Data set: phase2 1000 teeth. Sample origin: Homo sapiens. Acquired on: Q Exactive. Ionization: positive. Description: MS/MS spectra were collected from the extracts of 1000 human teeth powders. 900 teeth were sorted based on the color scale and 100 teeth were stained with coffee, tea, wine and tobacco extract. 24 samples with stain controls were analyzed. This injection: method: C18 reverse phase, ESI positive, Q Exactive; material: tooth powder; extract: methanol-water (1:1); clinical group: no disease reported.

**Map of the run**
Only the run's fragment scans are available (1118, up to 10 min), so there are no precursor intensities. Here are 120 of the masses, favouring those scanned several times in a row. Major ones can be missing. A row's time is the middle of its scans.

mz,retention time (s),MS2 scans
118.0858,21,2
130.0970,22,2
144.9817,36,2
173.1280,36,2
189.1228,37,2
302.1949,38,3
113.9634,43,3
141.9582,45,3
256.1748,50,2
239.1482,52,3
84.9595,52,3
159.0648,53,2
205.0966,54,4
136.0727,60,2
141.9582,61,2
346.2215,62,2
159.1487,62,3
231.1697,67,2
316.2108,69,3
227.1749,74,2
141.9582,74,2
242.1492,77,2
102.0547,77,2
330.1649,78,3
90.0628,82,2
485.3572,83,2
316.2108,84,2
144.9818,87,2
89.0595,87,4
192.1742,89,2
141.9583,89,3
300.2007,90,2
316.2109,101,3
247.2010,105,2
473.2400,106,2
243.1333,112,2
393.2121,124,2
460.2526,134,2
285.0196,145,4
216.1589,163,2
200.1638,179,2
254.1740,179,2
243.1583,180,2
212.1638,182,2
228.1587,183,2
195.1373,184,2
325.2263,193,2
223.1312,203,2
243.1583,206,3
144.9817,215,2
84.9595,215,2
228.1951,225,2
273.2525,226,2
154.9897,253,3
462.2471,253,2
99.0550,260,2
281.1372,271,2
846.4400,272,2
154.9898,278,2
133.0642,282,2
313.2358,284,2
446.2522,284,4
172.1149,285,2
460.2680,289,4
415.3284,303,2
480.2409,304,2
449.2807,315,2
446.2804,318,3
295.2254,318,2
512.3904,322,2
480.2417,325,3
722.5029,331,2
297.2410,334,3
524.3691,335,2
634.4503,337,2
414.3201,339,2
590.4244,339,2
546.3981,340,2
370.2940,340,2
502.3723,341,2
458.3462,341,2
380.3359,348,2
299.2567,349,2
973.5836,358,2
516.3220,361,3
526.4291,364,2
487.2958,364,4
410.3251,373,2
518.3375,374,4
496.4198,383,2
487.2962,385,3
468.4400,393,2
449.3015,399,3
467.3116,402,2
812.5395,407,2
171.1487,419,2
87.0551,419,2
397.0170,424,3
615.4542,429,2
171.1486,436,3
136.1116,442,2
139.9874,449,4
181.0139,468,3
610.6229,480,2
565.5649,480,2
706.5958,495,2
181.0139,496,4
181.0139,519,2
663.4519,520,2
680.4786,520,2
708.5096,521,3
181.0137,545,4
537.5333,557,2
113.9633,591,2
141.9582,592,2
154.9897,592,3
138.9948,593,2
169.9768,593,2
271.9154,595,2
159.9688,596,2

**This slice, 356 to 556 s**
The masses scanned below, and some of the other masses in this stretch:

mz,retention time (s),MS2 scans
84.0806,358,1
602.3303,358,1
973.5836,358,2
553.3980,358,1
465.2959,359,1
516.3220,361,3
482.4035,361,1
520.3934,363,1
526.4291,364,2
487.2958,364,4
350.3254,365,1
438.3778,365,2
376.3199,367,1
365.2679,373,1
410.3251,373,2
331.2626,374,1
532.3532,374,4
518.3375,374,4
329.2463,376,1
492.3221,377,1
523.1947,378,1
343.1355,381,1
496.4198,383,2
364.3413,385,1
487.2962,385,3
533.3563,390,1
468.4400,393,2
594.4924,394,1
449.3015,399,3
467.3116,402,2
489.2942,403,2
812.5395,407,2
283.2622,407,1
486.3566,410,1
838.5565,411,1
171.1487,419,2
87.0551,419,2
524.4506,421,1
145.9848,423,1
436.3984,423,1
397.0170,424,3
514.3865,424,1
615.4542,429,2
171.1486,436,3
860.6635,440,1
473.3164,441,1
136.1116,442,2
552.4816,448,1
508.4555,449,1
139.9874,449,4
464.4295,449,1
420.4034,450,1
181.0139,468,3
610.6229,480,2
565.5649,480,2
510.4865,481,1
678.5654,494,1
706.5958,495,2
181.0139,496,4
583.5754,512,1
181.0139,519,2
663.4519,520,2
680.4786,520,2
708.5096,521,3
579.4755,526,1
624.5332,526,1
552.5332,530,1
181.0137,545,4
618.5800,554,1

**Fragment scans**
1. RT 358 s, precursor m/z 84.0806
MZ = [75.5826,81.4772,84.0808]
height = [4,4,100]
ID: Tentative composition C5H10N+. May be an in-source fragment.

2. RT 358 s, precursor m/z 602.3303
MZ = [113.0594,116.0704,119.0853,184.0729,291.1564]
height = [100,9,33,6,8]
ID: [M+NH4]+ of C33H44O9; best candidate, uncertain: C=C(C)C(=O)OCCOCCOCCOc1ccc(C(C)(C)c2ccc(OCCOCCOC(=O)C(=C)C)cc2)cc1. (p = 0.62). Class: Benzene and substituted derivatives. A better scan would help confirm this.
Chance of each structure for C33H44O9 [M+NH4]+:
- C=C(C)C(=O)OCCOCCOCCOc1ccc(C(C)(C)c2ccc(OCCOCCOC(=O)C(=C)C)cc2)cc1 0.62
- other 0.38
Fragment ions:
- 113.0594 C6H9O2+
- 119.0853 C9H11+

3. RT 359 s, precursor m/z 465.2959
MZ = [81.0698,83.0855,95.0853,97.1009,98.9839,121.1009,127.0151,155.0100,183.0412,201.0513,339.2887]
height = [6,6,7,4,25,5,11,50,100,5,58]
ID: [M+H]+ of C23H45O7P; a weak lead is CCCCCCCCC=CCCCCCCCC(=O)OCC(O)COP(=O)(O)OCC or something close to it. (p = 0.51).
Fragment ions:
- 81.0698 C6H9+
- 83.0855 C6H11+
- 95.0853 C7H11+
- 97.1009 C7H13+
- 98.9839 H4O4P+
- 121.1009 C9H13+
- 127.0151 C2H8O4P+
- 155.0100 C3H8O5P+
- 183.0412 C5H12O5P+
- 201.0513 C5H14O6P+
- 339.2887 C21H39O3+

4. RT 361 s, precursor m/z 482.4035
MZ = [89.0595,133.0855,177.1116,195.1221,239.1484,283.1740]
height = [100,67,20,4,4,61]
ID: Likely formula C25H52O7 ([M+NH4]+, ion C25H56NO7+). (p = 0.89). Class: Organooxygen compounds.
Chance of each structure for C25H52O7 [M+NH4]+:
- CCCCCCCCCCCCCOCCOCCOCCOCCOCCOCCO 0.27
- CCCCCCCCCCCC(C)OCCOCCOCCOCCOCCOCCO (in silico) 0.08
- other 0.65
Fragment ions:
- 195.1221 C8H19O5+
- 239.1484 C10H23O6+
- 283.1740 C12H27O7+

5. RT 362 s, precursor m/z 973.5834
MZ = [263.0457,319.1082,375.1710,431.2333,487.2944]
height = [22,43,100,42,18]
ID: Tentative composition C58H87O8P2+. (p = 0.83).
Fragment ions:
- 263.0457 C13H12O4P+
- 319.1082 C17H20O4P+
- 375.1710 C21H28O4P+
- 431.2333 C25H36O4P+

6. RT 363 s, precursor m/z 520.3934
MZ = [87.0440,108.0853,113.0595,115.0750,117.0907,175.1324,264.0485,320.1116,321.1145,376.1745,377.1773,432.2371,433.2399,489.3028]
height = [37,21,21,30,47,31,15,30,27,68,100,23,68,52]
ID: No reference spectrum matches. No confident formula. Fragments with one fitting formula: 117.0907 C6H13O2+, 115.0750 C6H11O2+, 113.0595 C6H9O2+, 87.0440 C4H7O2+.

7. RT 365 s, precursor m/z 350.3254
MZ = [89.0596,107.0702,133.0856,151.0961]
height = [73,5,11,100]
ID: [M+NH4]+ of C19H40O4; a weak lead is 2-[2-(2-tridecoxyethoxy)ethoxy]ethanol, CCCCCCCCCCCCCOCCOCCOCCO or something close to it. (p = 0.50).
Fragment ions:
- 107.0702 C4H11O3+
- 151.0961 C6H15O4+

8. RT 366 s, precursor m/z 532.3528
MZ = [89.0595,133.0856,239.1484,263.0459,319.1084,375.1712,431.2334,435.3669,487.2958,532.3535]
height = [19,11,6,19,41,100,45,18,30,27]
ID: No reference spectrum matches. No confident formula. Precursor loses C2H7N to 487.2958. Fragments with one fitting formula: 133.0856 C6H13O3+, 89.0595 C4H9O2+. Often a marker: 89.0595 (polyethylene glycol unit); isomers are possible.

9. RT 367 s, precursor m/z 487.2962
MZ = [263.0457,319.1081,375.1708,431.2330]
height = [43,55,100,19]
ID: [M+H]+ of C29H43O4P; best candidate, uncertain: CC(C)(C)c1cc2c(c(C(C)(C)C)c1)OP(=O)(O)Oc1c(cc(C(C)(C)C)cc1C(C)(C)C)C2. (p = 0.54).
Chance of each structure for C29H43O4P [M+H]+:
- CC(C)(C)c1cc2c(c(C(C)(C)C)c1)OP(=O)(O)Oc1c(cc(C(C)(C)C)cc1C(C)(C)C)C2 0.54
- CC(C)(C)c1ccc2c(C(C)(C)C)c1Cc1c(C(C)(C)C)ccc(c1C(C)(C)C)OP(=O)(O)O2 0.04
- COP1(=O)Oc2c(cc(C(C)(C)C)cc2C(C)(C)C)-c2cc(C(C)(C)C)cc(C(C)(C)C)c2O1 0.04
- CC(C)(C)c1cc2c(c(C(C)(C)C)c1)Cc1c(cc(C(C)(C)C)cc1C(C)(C)C)OP(=O)(O)O2 0.04
- other 0.34
Fragment ions:
- 263.0457 C13H12O4P+
- 319.1081 C17H20O4P+
- 375.1708 C21H28O4P+
- 431.2330 C25H36O4P+ loss of C4H8

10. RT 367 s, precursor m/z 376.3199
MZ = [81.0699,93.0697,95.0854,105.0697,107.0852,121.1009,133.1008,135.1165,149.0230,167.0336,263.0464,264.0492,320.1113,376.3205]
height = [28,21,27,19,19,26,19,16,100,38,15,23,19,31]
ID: Tentative composition C24H42NO2+. (p = 0.63).
Fragment ions:
- 81.0699 C6H9+
- 93.0697 C7H9+
- 95.0854 C7H11+
- 105.0697 C8H9+
- 107.0852 C8H11+
- 121.1009 C9H13+
- 133.1008 C10H13+
- 135.1165 C10H15+
- 376.3205 C24H42NO2+ (precursor)

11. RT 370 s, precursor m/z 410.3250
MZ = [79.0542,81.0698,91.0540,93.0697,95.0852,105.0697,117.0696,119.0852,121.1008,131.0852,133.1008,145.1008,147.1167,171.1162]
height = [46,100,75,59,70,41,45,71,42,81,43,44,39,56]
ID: Composition C24H44NO4+; not identified further. (p = 1.00).
Fragment ions:
- 79.0542 C6H7+
- 81.0698 C6H9+
- 91.0540 C7H7+
- 93.0697 C7H9+
- 95.0852 C7H11+
- 105.0697 C8H9+
- 117.0696 C9H9+
- 119.0852 C9H11+
- 121.1008 C9H13+
- 131.0852 C10H11+
- 133.1008 C10H13+
- 145.1008 C11H13+
- 147.1167 C11H15+
- 171.1162 C13H15+

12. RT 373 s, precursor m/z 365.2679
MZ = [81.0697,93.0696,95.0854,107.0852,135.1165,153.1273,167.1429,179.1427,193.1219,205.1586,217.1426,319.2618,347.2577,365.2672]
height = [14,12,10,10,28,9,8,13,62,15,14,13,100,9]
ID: Composition C22H37O4+; not identified further. (p = 1.00).
Fragment ions:
- 81.0697 C6H9+
- 93.0696 C7H9+
- 95.0854 C7H11+
- 107.0852 C8H11+
- 135.1165 C10H15+
- 153.1273 C10H17O+
- 167.1429 C11H19O+
- 179.1427 C12H19O+
- 193.1219 C12H17O2+
- 205.1586 C14H21O+
- 217.1426 C11H21O4+
- 319.2618 C21H35O2+ loss of CH2O2
- 347.2577 C22H35O3+ loss of H2O
- 365.2672 C22H37O4+ (precursor)

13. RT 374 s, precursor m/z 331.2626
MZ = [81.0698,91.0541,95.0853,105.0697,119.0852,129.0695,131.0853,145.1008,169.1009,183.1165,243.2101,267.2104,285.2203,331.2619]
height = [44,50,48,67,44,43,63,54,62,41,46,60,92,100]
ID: Composition C22H35O2+; not identified further. (p = 1.00).
Fragment ions:
- 81.0698 C6H9+
- 91.0541 C7H7+
- 95.0853 C7H11+
- 105.0697 C8H9+
- 119.0852 C9H11+
- 129.0695 C10H9+
- 131.0853 C10H11+
- 145.1008 C11H13+
- 169.1009 C13H13+
- 243.2101 C18H27+ loss of C4H8O2
- 267.2104 C20H27+
- 285.2203 C20H29O+ loss of C2H6O
- 331.2619 C22H35O2+ (precursor)

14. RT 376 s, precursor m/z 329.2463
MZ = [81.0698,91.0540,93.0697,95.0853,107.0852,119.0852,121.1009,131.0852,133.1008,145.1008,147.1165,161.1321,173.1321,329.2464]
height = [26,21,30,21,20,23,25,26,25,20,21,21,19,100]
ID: Composition C22H33O2+; not identified further. (p = 1.00). Class: Fatty Acyls.
Fragment ions:
- 81.0698 C6H9+
- 91.0540 C7H7+
- 93.0697 C7H9+
- 95.0853 C7H11+
- 107.0852 C8H11+
- 119.0852 C9H11+
- 121.1009 C9H13+
- 131.0852 C10H11+
- 133.1008 C10H13+
- 145.1008 C11H13+
- 147.1165 C11H15+
- 161.1321 C12H17+
- 173.1321 C13H17+
- 329.2464 C22H33O2+ (precursor)

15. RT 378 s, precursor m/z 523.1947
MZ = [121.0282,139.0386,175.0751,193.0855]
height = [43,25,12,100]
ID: Tentative composition C29H31O9+. Another ion of the same compound would help confirm this. (p = 0.80).
Fragment ions:
- 121.0282 C7H5O2+
- 139.0386 C7H7O3+
- 175.0751 C11H11O2+
- 193.0855 C11H13O3+

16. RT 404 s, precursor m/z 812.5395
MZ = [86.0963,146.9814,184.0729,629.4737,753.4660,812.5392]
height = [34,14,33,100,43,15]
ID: A weak lead: PC 34:2;O2, C42H80NO10P, [M+Na]+. (p = 0.54).
Fragment ions:
- 86.0963 C5H12N+
- 146.9814 C2H5NaO4P+
- 753.4660 C39H71NaO10P+ loss of C3H9N
- 812.5392 C42H80NNaO10P+ (precursor)

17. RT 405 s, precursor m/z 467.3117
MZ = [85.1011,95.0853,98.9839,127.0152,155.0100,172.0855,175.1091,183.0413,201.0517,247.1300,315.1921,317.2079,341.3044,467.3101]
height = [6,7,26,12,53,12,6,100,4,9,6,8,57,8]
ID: Likely formula C23H47O7P ([M+H]+, ion C23H48O7P+). (p = 0.92). Class: Glycerophospholipids.
Chance of each structure for C23H47O7P [M+H]+:
- CCCCCCCCCCCCCCCCCC(=O)OCC(O)COP(=O)(O)OCC (in silico) 0.20
- other 0.80
Fragment ions:
- 85.1011 C6H13+
- 95.0853 C7H11+
- 98.9839 H4O4P+
- 127.0152 C2H8O4P+
- 155.0100 C3H8O5P+
- 183.0413 C5H12O5P+
- 201.0517 C5H14O6P+
- 315.1921 C13H32O6P+
- 341.3044 C21H41O3+
- 467.3101 C23H48O7P+ (precursor)

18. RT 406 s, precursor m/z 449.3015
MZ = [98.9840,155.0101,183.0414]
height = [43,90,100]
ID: Elutes with scan 17, and together they fit one molecule, C23H47O7P, as [M+H]+ there and [M+H-H2O]+ here. That would make the ion C23H46O6P+.
Fragment ions:
- 98.9840 H4O4P+
- 155.0101 C3H8O5P+
- 183.0414 C5H12O5P+

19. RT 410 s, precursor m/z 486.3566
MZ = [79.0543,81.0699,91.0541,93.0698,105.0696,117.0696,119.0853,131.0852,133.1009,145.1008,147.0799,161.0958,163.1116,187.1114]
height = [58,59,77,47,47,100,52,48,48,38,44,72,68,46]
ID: Tentative composition C30H48NO4+. (p = 0.74).
Fragment ions:
- 79.0543 C6H7+
- 81.0699 C6H9+
- 91.0541 C7H7+
- 93.0698 C7H9+
- 105.0696 C8H9+
- 117.0696 C9H9+
- 119.0853 C9H11+
- 131.0852 C10H11+
- 133.1009 C10H13+
- 145.1008 C11H13+
- 147.0799 C10H11O+
- 161.0958 C11H13O+
- 163.1116 C11H15O+
- 187.1114 C13H15O+

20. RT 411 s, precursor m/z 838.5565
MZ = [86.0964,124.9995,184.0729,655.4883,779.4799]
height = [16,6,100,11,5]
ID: Composition C46H81NO10P+; not identified further. (p = 0.97).
Fragment ions:
- 86.0964 C5H12N+
- 124.9995 C2H6O4P+
- 184.0729 C5H15NO4P+
- 655.4883 C34H72O9P+

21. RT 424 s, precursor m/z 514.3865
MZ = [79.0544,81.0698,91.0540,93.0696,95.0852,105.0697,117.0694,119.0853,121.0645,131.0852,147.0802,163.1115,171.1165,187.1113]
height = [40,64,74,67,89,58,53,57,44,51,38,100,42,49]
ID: Composition C32H52NO4+; not identified further. (p = 0.97).
Fragment ions:
- 79.0544 C6H7+
- 81.0698 C6H9+
- 91.0540 C7H7+
- 93.0696 C7H9+
- 95.0852 C7H11+
- 105.0697 C8H9+
- 117.0694 C9H9+
- 119.0853 C9H11+
- 121.0645 C8H9O+
- 131.0852 C10H11+
- 147.0802 C10H11O+
- 163.1115 C11H15O+
- 171.1165 C13H15+
- 187.1113 C13H15O+

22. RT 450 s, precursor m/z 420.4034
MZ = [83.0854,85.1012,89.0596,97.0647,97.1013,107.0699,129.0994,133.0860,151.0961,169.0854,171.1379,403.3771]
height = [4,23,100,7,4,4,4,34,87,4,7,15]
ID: [M+NH4]+ of C24H50O4; a weak lead is 2-[2-(2-octadecoxyethoxy)ethoxy]ethanol, CCCCCCCCCCCCCCCCCCOCCOCCOCCO or something close to it. (p = 0.65).
Fragment ions:
- 83.0854 C6H11+
- 85.1012 C6H13+
- 97.0647 C6H9O+
- 97.1013 C7H13+
- 107.0699 C4H11O3+
- 151.0961 C6H15O4+
- 171.1379 C10H19O2+
- 403.3771 C24H51O4+ loss of NH3

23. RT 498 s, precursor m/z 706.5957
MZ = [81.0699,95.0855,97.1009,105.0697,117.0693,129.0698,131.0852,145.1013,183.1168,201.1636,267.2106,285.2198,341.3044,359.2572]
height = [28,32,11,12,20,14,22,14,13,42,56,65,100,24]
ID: Tentative composition C43H80NO6+.
Fragment ions:
- 81.0699 C6H9+
- 95.0855 C7H11+
- 97.1009 C7H13+
- 105.0697 C8H9+
- 117.0693 C9H9+
- 129.0698 C10H9+
- 131.0852 C10H11+
- 145.1013 C11H13+
- 183.1168 C14H15+
- 201.1636 C15H21+
- 267.2106 C20H27+
- 285.2198 C20H29O+
- 341.3044 C21H41O3+
- 359.2572 C23H35O3+

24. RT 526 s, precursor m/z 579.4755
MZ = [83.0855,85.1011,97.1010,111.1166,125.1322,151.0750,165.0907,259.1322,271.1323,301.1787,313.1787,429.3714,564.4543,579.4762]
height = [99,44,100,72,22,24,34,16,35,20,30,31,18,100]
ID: Level 4: C39H63O3+.
Fragment ions:
- 83.0855 C6H11+
- 85.1011 C6H13+
- 97.1010 C7H13+
- 111.1166 C8H15+
- 125.1322 C9H17+
- 151.0750 C9H11O2+
- 165.0907 C10H13O2+
- 259.1322 C16H19O3+
- 271.1323 C17H19O3+
- 301.1787 C19H25O3+
- 313.1787 C20H25O3+
- 429.3714 C29H49O2+
- 564.4543 C38H60O3+•
- 579.4762 C39H63O3+ (precursor)

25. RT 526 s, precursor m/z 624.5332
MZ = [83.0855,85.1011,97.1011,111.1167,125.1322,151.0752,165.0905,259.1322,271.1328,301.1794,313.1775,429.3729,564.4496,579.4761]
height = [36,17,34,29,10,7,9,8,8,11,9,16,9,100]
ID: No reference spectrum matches. Tentative formulas, best first: C41H70NO3+ 0.83. Assuming C41H70NO3+: fragments: 579.4761 C39H63O3+, 429.3729 C29H49O2+, 301.1794 C19H25O3+, 271.1328 C17H19O3+, 259.1322 C16H19O3+, 165.0905 C10H13O2+, 151.0752 C9H11O2+, 125.1322 C9H17+, 111.1167 C8H15+, 97.1011 C7H13+, 85.1011 C6H13+, 83.0855 C6H11+. Precursor loses C2H7N to 579.4761.

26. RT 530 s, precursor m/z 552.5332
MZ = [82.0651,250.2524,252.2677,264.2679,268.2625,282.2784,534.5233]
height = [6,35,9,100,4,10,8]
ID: Cer 35:1;O2, C35H69NO3, [M+H]+; ceramide by its class-specific fragments. Sum composition; the individual chains are not resolved.
Fragment ions:
- 82.0651 C5H8N+
- 250.2524 C17H32N+
- 252.2677 C17H34N+
- 264.2679 C18H34N+
- 268.2625 C17H34NO+
- 282.2784 C18H36NO+
- 534.5233 C35H68NO2+ loss of H2O

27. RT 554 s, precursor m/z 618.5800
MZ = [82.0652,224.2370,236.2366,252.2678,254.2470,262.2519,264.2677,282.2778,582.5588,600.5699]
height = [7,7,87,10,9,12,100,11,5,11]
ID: [M+H]+ of Cer 40:3;O2, C40H75NO3 (rule-based lipid annotation).
Fragment ions:
- 82.0652 C5H8N+
- 224.2370 C15H30N+
- 236.2366 C16H30N+
- 252.2678 C17H34N+
- 254.2470 C16H32NO+
- 262.2519 C18H32N+
- 264.2677 C18H34N+
- 282.2778 C18H36NO+
- 582.5588 C40H72NO+ loss of 2 H2O
- 600.5699 C40H74NO2+ loss of H2O

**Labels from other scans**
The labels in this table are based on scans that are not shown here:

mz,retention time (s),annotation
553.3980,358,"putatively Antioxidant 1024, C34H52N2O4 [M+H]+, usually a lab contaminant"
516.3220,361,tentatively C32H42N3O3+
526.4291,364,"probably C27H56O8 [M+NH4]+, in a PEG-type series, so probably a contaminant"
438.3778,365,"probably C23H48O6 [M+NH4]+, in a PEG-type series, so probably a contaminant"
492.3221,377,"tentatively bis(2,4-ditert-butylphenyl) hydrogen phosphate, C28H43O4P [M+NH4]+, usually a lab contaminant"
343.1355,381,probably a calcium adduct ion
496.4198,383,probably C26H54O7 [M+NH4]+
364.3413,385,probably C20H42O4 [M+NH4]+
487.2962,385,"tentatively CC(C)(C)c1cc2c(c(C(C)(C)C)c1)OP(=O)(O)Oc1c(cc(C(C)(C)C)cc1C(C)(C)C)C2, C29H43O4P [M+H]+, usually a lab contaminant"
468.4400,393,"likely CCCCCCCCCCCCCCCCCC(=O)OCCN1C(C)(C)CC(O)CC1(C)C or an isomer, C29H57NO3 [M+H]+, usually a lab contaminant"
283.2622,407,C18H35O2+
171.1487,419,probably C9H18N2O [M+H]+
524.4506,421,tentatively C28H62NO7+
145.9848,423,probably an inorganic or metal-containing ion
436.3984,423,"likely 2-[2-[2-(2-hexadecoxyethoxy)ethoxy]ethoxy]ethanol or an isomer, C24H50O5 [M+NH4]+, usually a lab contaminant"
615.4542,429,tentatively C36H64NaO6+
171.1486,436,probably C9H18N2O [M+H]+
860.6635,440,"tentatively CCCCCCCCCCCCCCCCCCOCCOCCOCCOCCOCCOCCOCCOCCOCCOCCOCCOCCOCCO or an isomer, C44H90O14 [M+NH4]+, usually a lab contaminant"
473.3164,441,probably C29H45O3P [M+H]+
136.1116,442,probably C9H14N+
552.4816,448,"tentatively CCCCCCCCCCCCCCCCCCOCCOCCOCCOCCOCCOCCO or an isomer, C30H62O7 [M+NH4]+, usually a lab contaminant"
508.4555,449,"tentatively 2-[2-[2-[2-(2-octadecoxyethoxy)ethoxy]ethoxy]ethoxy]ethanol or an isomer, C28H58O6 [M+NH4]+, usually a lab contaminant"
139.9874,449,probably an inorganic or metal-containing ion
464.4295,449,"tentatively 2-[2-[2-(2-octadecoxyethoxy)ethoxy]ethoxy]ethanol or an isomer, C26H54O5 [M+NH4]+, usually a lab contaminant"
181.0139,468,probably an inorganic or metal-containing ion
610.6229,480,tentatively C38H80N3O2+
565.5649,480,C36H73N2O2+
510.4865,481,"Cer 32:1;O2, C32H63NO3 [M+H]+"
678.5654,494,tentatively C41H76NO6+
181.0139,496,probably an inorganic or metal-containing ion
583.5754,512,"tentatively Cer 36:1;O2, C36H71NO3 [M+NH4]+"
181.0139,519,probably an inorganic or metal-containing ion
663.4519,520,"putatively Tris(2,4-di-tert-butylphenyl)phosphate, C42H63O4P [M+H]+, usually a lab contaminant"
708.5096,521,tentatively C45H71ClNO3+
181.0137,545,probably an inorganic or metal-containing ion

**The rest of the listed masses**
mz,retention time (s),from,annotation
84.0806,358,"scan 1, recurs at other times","tentatively C5H10N+ (perhaps background, or a peak's tail)"
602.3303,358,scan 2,"tentatively C=C(C)C(=O)OCCOCCOCCOc1ccc(C(C)(C)c2ccc(OCCOCCOC(=O)C(=C)C)cc2)cc1, C33H44O9 [M+NH4]+, usually a lab contaminant"
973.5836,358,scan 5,tentatively C58H87O8P2+
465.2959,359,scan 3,"tentatively CCCCCCCCC=CCCCCCCCC(=O)OCC(O)COP(=O)(O)OCC or an isomer, C23H45O7P [M+H]+"
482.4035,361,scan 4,"probably C25H52O7 [M+NH4]+, in a PEG-type series, so probably a contaminant"
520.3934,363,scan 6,unknown
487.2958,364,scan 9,"tentatively CC(C)(C)c1cc2c(c(C(C)(C)C)c1)OP(=O)(O)Oc1c(cc(C(C)(C)C)cc1C(C)(C)C)C2, C29H43O4P [M+H]+, usually a lab contaminant"
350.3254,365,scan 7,"tentatively 2-[2-(2-tridecoxyethoxy)ethoxy]ethanol or an isomer, C19H40O4 [M+NH4]+, usually a lab contaminant"
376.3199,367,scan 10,tentatively C24H42NO2+
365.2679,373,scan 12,C22H37O4+
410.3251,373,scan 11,C24H44NO4+
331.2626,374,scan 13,C22H35O2+
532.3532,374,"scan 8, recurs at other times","unknown (perhaps background, or a peak's tail)"
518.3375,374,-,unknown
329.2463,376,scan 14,C22H33O2+
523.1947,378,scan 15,tentatively C29H31O9+
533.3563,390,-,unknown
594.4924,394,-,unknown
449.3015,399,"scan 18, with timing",probably [M+H-H2O]+ of the molecule that gives 467.3116 (C23H47O7P)
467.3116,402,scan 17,probably C23H47O7P [M+H]+
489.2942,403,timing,probably [M+Na]+ of the molecule that gives 467.3116 (C23H47O7P)
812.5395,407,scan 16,"tentatively PC 34:2;O2, C42H80NO10P [M+Na]+"
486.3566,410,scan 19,tentatively C30H48NO4+
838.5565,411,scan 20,C46H81NO10P+
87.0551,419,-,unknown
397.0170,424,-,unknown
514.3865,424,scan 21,C32H52NO4+
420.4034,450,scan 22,"tentatively 2-[2-(2-octadecoxyethoxy)ethoxy]ethanol or an isomer, C24H50O4 [M+NH4]+, usually a lab contaminant"
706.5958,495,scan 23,tentatively C43H80NO6+
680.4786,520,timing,"probably [M+NH4]+ of the molecule that gives 663.4519 (putatively Tris(2,4-di-tert-butylphenyl)phosphate), usually a lab contaminant"
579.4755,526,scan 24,C39H63O3+
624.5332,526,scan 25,unknown
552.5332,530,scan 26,"Cer 35:1;O2, C35H69NO3 [M+H]+"
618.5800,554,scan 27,"Cer 40:3;O2, C40H75NO3 [M+H]+"

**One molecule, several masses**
- At 402 s, 3 masses probably come from one molecule, C23H47O7P: 467.3116 [M+H]+, 489.2942 [M+Na]+ and 449.3015 [M+H-H2O]+.
- At 520 s, 2 masses probably come from one molecule, putatively Tris(2,4-di-tert-butylphenyl)phosphate (C42H63O4P), usually a lab contaminant: 663.4519 [M+H]+ and 680.4786 [M+NH4]+.